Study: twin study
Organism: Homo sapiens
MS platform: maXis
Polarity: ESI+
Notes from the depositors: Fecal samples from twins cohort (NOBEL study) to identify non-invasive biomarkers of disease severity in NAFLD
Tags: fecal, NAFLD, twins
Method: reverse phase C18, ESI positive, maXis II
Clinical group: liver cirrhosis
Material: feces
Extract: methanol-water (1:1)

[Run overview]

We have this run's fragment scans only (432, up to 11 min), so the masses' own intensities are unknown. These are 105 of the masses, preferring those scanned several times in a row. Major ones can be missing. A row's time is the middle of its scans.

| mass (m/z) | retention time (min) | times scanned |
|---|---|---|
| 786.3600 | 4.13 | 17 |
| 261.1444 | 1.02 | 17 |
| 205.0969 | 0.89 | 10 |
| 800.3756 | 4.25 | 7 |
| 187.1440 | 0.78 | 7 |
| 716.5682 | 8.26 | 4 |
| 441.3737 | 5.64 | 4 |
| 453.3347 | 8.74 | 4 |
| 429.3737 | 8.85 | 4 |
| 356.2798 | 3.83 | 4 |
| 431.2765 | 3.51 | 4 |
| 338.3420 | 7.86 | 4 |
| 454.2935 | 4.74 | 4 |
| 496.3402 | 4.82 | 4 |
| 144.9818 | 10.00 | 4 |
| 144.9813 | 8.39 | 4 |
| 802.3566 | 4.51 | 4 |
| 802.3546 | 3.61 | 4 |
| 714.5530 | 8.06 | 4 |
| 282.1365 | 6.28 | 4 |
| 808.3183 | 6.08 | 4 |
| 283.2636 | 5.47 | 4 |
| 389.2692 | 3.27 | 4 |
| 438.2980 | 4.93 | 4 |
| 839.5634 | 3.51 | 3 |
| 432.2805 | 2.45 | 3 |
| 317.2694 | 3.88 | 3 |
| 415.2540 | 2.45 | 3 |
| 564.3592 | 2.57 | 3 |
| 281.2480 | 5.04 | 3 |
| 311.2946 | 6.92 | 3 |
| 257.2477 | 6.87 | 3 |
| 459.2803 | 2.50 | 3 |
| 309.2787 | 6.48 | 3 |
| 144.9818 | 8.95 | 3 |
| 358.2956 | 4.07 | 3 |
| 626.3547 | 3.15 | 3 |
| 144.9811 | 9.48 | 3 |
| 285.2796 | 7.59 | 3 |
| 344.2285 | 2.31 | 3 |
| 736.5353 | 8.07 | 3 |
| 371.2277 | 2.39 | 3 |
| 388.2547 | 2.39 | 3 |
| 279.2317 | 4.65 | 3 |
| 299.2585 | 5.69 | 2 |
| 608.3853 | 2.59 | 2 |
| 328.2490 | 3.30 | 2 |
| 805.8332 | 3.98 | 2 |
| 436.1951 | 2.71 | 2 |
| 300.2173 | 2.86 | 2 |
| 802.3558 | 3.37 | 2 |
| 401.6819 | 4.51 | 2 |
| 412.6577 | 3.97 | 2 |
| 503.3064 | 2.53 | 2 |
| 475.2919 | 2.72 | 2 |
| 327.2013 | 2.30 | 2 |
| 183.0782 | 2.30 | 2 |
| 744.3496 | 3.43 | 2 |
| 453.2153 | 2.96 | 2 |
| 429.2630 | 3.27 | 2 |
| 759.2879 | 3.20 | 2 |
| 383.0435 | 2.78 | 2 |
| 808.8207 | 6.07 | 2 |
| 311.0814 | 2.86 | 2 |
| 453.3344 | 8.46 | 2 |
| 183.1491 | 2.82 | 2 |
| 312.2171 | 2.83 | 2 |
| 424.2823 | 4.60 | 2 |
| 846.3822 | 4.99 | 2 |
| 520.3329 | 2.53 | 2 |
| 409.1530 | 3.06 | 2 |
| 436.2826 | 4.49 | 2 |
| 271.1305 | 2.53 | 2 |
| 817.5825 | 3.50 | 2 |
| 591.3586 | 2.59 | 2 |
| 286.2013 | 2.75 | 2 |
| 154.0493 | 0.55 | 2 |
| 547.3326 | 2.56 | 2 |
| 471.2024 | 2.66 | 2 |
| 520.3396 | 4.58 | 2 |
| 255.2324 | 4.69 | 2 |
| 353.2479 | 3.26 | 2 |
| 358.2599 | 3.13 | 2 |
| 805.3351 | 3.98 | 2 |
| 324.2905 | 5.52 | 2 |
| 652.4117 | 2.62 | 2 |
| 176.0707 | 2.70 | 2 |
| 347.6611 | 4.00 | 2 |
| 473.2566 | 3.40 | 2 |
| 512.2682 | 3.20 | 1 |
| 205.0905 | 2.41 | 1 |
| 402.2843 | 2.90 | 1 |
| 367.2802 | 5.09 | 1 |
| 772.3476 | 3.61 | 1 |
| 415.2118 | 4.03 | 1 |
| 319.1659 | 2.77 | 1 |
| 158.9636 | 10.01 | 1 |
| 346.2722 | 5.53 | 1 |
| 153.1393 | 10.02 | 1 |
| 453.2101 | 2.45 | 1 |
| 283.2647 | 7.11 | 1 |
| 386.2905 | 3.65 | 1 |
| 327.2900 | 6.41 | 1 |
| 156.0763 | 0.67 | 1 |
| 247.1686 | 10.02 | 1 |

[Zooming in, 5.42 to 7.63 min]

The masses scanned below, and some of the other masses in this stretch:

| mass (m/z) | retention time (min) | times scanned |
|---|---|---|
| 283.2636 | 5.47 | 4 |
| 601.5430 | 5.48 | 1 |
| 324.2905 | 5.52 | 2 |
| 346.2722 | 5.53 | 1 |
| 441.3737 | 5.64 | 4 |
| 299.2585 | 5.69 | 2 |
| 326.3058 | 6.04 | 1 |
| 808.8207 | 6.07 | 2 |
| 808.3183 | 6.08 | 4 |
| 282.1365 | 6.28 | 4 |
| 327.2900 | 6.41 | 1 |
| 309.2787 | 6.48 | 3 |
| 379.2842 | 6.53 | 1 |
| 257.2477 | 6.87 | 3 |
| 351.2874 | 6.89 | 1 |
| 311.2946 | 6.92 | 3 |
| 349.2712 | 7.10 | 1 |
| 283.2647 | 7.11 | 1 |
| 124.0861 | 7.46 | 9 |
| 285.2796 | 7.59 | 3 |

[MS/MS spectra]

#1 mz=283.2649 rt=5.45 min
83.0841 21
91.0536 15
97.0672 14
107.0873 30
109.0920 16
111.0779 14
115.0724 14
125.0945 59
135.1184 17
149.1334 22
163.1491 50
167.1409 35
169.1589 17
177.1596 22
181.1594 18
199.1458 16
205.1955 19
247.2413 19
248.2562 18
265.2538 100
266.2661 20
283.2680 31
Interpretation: Composition C18H35O2+; not identified further. A better scan would help confirm this. Much of the strong signal is not assigned to this ion.

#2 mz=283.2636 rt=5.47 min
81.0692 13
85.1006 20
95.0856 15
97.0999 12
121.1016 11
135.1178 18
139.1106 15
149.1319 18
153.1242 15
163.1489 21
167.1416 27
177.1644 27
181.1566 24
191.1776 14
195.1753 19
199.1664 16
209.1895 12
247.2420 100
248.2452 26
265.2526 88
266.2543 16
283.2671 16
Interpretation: Composition C18H35O2+; not identified further. A better scan would help confirm this.
Fragment ions:
265.2526 = C18H33O+
247.2420 = C18H31+
209.1895 = C14H25O+
149.1319 = C11H17+
139.1106 = C9H15O+
121.1016 = C9H13+
95.0856 = C7H11+
85.1006 = C6H13+
81.0692 = C6H9+

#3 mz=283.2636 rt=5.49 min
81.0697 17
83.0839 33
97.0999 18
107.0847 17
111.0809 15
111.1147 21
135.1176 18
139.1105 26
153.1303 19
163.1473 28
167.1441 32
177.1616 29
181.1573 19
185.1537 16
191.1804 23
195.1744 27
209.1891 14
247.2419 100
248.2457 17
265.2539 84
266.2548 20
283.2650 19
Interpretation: Composition C18H35O2+; not identified further. A better scan would help confirm this.

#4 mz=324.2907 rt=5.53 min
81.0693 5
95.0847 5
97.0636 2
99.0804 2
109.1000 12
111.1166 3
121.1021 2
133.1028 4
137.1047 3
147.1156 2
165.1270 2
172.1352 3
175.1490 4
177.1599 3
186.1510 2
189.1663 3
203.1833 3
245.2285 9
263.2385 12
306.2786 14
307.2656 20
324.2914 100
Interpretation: Composition C20H38NO2+; not identified further.

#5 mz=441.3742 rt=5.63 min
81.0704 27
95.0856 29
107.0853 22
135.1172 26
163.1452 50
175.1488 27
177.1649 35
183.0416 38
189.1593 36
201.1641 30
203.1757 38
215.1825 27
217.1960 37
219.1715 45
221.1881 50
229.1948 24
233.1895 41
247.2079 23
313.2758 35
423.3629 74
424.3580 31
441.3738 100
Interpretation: Composition C30H49O2+; not identified further.

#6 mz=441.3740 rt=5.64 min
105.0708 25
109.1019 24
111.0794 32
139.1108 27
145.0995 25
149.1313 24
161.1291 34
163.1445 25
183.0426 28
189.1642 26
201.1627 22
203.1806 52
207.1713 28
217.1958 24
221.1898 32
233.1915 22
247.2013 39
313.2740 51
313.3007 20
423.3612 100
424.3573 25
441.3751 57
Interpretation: Neutral losses: H2O to 423.3612. Low-mass fragments fit 109.1019 C8H13+.

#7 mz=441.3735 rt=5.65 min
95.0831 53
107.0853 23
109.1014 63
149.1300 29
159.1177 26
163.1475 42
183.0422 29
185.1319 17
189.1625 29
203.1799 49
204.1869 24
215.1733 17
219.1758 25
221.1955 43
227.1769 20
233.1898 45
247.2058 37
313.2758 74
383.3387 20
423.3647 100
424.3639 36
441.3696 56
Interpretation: Composition C30H49O2+; not identified further.

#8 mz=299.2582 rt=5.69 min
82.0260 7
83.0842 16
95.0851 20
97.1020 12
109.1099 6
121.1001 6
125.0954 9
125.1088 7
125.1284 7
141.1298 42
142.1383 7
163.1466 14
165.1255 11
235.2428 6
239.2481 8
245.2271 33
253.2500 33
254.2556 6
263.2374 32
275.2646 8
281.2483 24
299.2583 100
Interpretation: Composition C18H35O3+; not identified further.

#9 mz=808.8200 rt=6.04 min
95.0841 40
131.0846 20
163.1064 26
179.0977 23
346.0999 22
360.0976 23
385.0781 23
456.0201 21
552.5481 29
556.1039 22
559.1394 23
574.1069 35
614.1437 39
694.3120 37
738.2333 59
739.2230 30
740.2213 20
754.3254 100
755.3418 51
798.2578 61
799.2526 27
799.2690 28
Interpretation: Low-mass fragments fit 131.0846 C10H11+.

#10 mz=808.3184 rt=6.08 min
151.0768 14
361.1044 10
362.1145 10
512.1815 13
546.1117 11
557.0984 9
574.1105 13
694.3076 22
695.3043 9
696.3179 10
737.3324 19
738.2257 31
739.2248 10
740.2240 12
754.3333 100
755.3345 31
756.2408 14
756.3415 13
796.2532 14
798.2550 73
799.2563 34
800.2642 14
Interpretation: No annotation.

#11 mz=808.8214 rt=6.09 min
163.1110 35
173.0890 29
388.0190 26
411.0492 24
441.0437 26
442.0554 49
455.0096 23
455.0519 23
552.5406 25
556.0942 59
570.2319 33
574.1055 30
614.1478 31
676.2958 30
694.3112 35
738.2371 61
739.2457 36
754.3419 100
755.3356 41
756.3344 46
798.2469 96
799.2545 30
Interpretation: Unassigned.

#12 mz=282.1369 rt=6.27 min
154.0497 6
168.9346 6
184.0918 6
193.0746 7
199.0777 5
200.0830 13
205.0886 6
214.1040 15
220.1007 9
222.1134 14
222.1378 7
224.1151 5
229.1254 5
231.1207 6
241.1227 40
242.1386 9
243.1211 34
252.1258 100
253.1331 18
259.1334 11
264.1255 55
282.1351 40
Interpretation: Neutral losses: H2O to 264.1255, CH2O to 252.1258. Tentative formulas, best first: C14H21ClN3O+, score 0.44; C13H21N3O2P+, score 0.10.

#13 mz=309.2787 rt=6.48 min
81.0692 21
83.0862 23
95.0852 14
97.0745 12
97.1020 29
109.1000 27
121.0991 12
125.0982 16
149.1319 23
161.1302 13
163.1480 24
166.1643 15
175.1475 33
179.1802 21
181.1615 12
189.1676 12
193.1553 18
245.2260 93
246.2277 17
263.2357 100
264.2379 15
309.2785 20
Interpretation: Probably FA 18:2 ethyl ester, C20H36O2, as [M+H]+.
Fragment ions:
309.2785 = C20H37O2+ precursor
263.2357 = C18H31O+
245.2260 = C18H29+
163.1480 = C12H19+
149.1319 = C11H17+
97.1020 = C7H13+
95.0852 = C7H11+
83.0862 = C6H11+
81.0692 = C6H9+

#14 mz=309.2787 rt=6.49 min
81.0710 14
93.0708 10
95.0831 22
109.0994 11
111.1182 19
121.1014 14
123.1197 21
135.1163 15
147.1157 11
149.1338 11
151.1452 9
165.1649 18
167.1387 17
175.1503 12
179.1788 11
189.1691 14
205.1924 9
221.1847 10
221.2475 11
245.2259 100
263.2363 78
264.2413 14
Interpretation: Tentatively the lipid FA 18:2 ethyl ester (C20H36O2, [M+H]+).
Fragment ions:
263.2363 = C18H31O+
245.2259 = C18H29+
179.1788 = C13H23+
147.1157 = C11H15+
135.1163 = C10H15+
121.1014 = C9H13+
93.0708 = C7H9+

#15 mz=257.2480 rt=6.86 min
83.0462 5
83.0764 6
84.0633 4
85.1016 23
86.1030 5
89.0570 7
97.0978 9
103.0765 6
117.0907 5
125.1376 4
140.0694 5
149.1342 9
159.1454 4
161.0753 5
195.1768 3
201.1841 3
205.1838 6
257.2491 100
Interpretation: Neutral losses: C4H8 to 201.1841. Low-mass fragments fit 85.1016 C6H13+.

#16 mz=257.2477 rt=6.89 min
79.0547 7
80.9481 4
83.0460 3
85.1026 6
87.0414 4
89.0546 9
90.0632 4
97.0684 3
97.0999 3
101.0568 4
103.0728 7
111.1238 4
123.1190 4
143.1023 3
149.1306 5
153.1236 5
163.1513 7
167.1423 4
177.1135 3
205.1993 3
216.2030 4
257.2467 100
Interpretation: Ion formula probably C16H33O2+.

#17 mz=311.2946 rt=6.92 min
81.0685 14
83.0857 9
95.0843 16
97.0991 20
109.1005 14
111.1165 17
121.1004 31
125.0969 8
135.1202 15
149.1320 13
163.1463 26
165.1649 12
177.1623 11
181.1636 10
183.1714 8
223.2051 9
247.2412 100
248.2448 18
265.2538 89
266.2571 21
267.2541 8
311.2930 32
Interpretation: C20H39O2+; most likely C20H38O2 as [M+H]+. No structure assigned.

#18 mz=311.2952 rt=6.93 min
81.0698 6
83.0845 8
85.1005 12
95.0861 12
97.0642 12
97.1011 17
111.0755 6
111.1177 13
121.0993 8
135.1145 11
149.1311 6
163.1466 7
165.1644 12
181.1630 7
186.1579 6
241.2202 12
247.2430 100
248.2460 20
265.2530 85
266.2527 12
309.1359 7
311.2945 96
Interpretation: C20H39O2+; most likely C20H38O2 as [M+H]+. No structure assigned. A better scan would help confirm this.
Fragment ions:
311.2945 = C20H39O2+ precursor
265.2530 = C18H33O+
247.2430 = C18H31+
165.1644 = C12H21+
97.1011 = C7H13+
97.0642 = C6H9O+
95.0861 = C7H11+
85.1005 = C6H13+
83.0845 = C6H11+
81.0698 = C6H9+

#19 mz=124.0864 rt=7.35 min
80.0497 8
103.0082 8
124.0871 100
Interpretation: Composition C6H10N3+; not identified further. A better scan would help confirm this.

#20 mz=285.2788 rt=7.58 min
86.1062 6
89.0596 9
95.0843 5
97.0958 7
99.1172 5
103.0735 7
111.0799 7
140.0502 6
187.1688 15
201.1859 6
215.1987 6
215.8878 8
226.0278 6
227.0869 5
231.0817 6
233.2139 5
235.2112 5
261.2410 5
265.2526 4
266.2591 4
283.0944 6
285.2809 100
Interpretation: Low-mass fragments fit 99.1172 C7H15+, 89.0596 C4H9O2+. Commonly read as 89.0596 (polyethylene glycol unit), though other structures fit.

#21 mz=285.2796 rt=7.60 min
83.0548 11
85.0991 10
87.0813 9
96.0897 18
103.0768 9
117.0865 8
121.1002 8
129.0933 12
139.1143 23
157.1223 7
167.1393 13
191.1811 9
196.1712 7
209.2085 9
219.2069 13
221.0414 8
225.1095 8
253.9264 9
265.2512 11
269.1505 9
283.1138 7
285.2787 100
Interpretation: Composition C18H37O2+; not identified further. A better scan would help confirm this.

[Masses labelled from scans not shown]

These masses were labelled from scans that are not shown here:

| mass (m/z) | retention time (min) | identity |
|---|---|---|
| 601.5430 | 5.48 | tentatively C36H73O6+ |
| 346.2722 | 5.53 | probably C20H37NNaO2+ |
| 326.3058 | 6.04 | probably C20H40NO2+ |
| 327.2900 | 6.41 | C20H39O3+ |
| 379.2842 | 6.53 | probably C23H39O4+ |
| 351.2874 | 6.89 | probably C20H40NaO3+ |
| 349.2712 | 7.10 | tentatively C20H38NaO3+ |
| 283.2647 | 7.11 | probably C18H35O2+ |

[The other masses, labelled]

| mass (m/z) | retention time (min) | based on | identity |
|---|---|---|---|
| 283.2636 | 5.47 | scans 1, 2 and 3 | probably C18H35O2+ (the spectrum may be mixed) |
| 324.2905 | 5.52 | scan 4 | probably C20H38NO2+ |
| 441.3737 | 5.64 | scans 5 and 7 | probably C30H49O2+ |
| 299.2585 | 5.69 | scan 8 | probably C18H35O3+ |
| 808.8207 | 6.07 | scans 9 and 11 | not assigned |
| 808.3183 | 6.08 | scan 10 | not assigned |
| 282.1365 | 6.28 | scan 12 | not assigned |
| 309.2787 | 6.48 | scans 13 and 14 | likely FA 18:2 ethyl ester, C20H36O2 [M+H]+ |
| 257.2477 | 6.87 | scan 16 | tentatively C16H33O2+ |
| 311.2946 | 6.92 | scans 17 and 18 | probably C20H38O2 [M+H]+ |
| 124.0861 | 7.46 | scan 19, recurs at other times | probably C6H10N3+ (perhaps background, or a peak's tail) |
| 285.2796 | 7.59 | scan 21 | probably C18H37O2+ |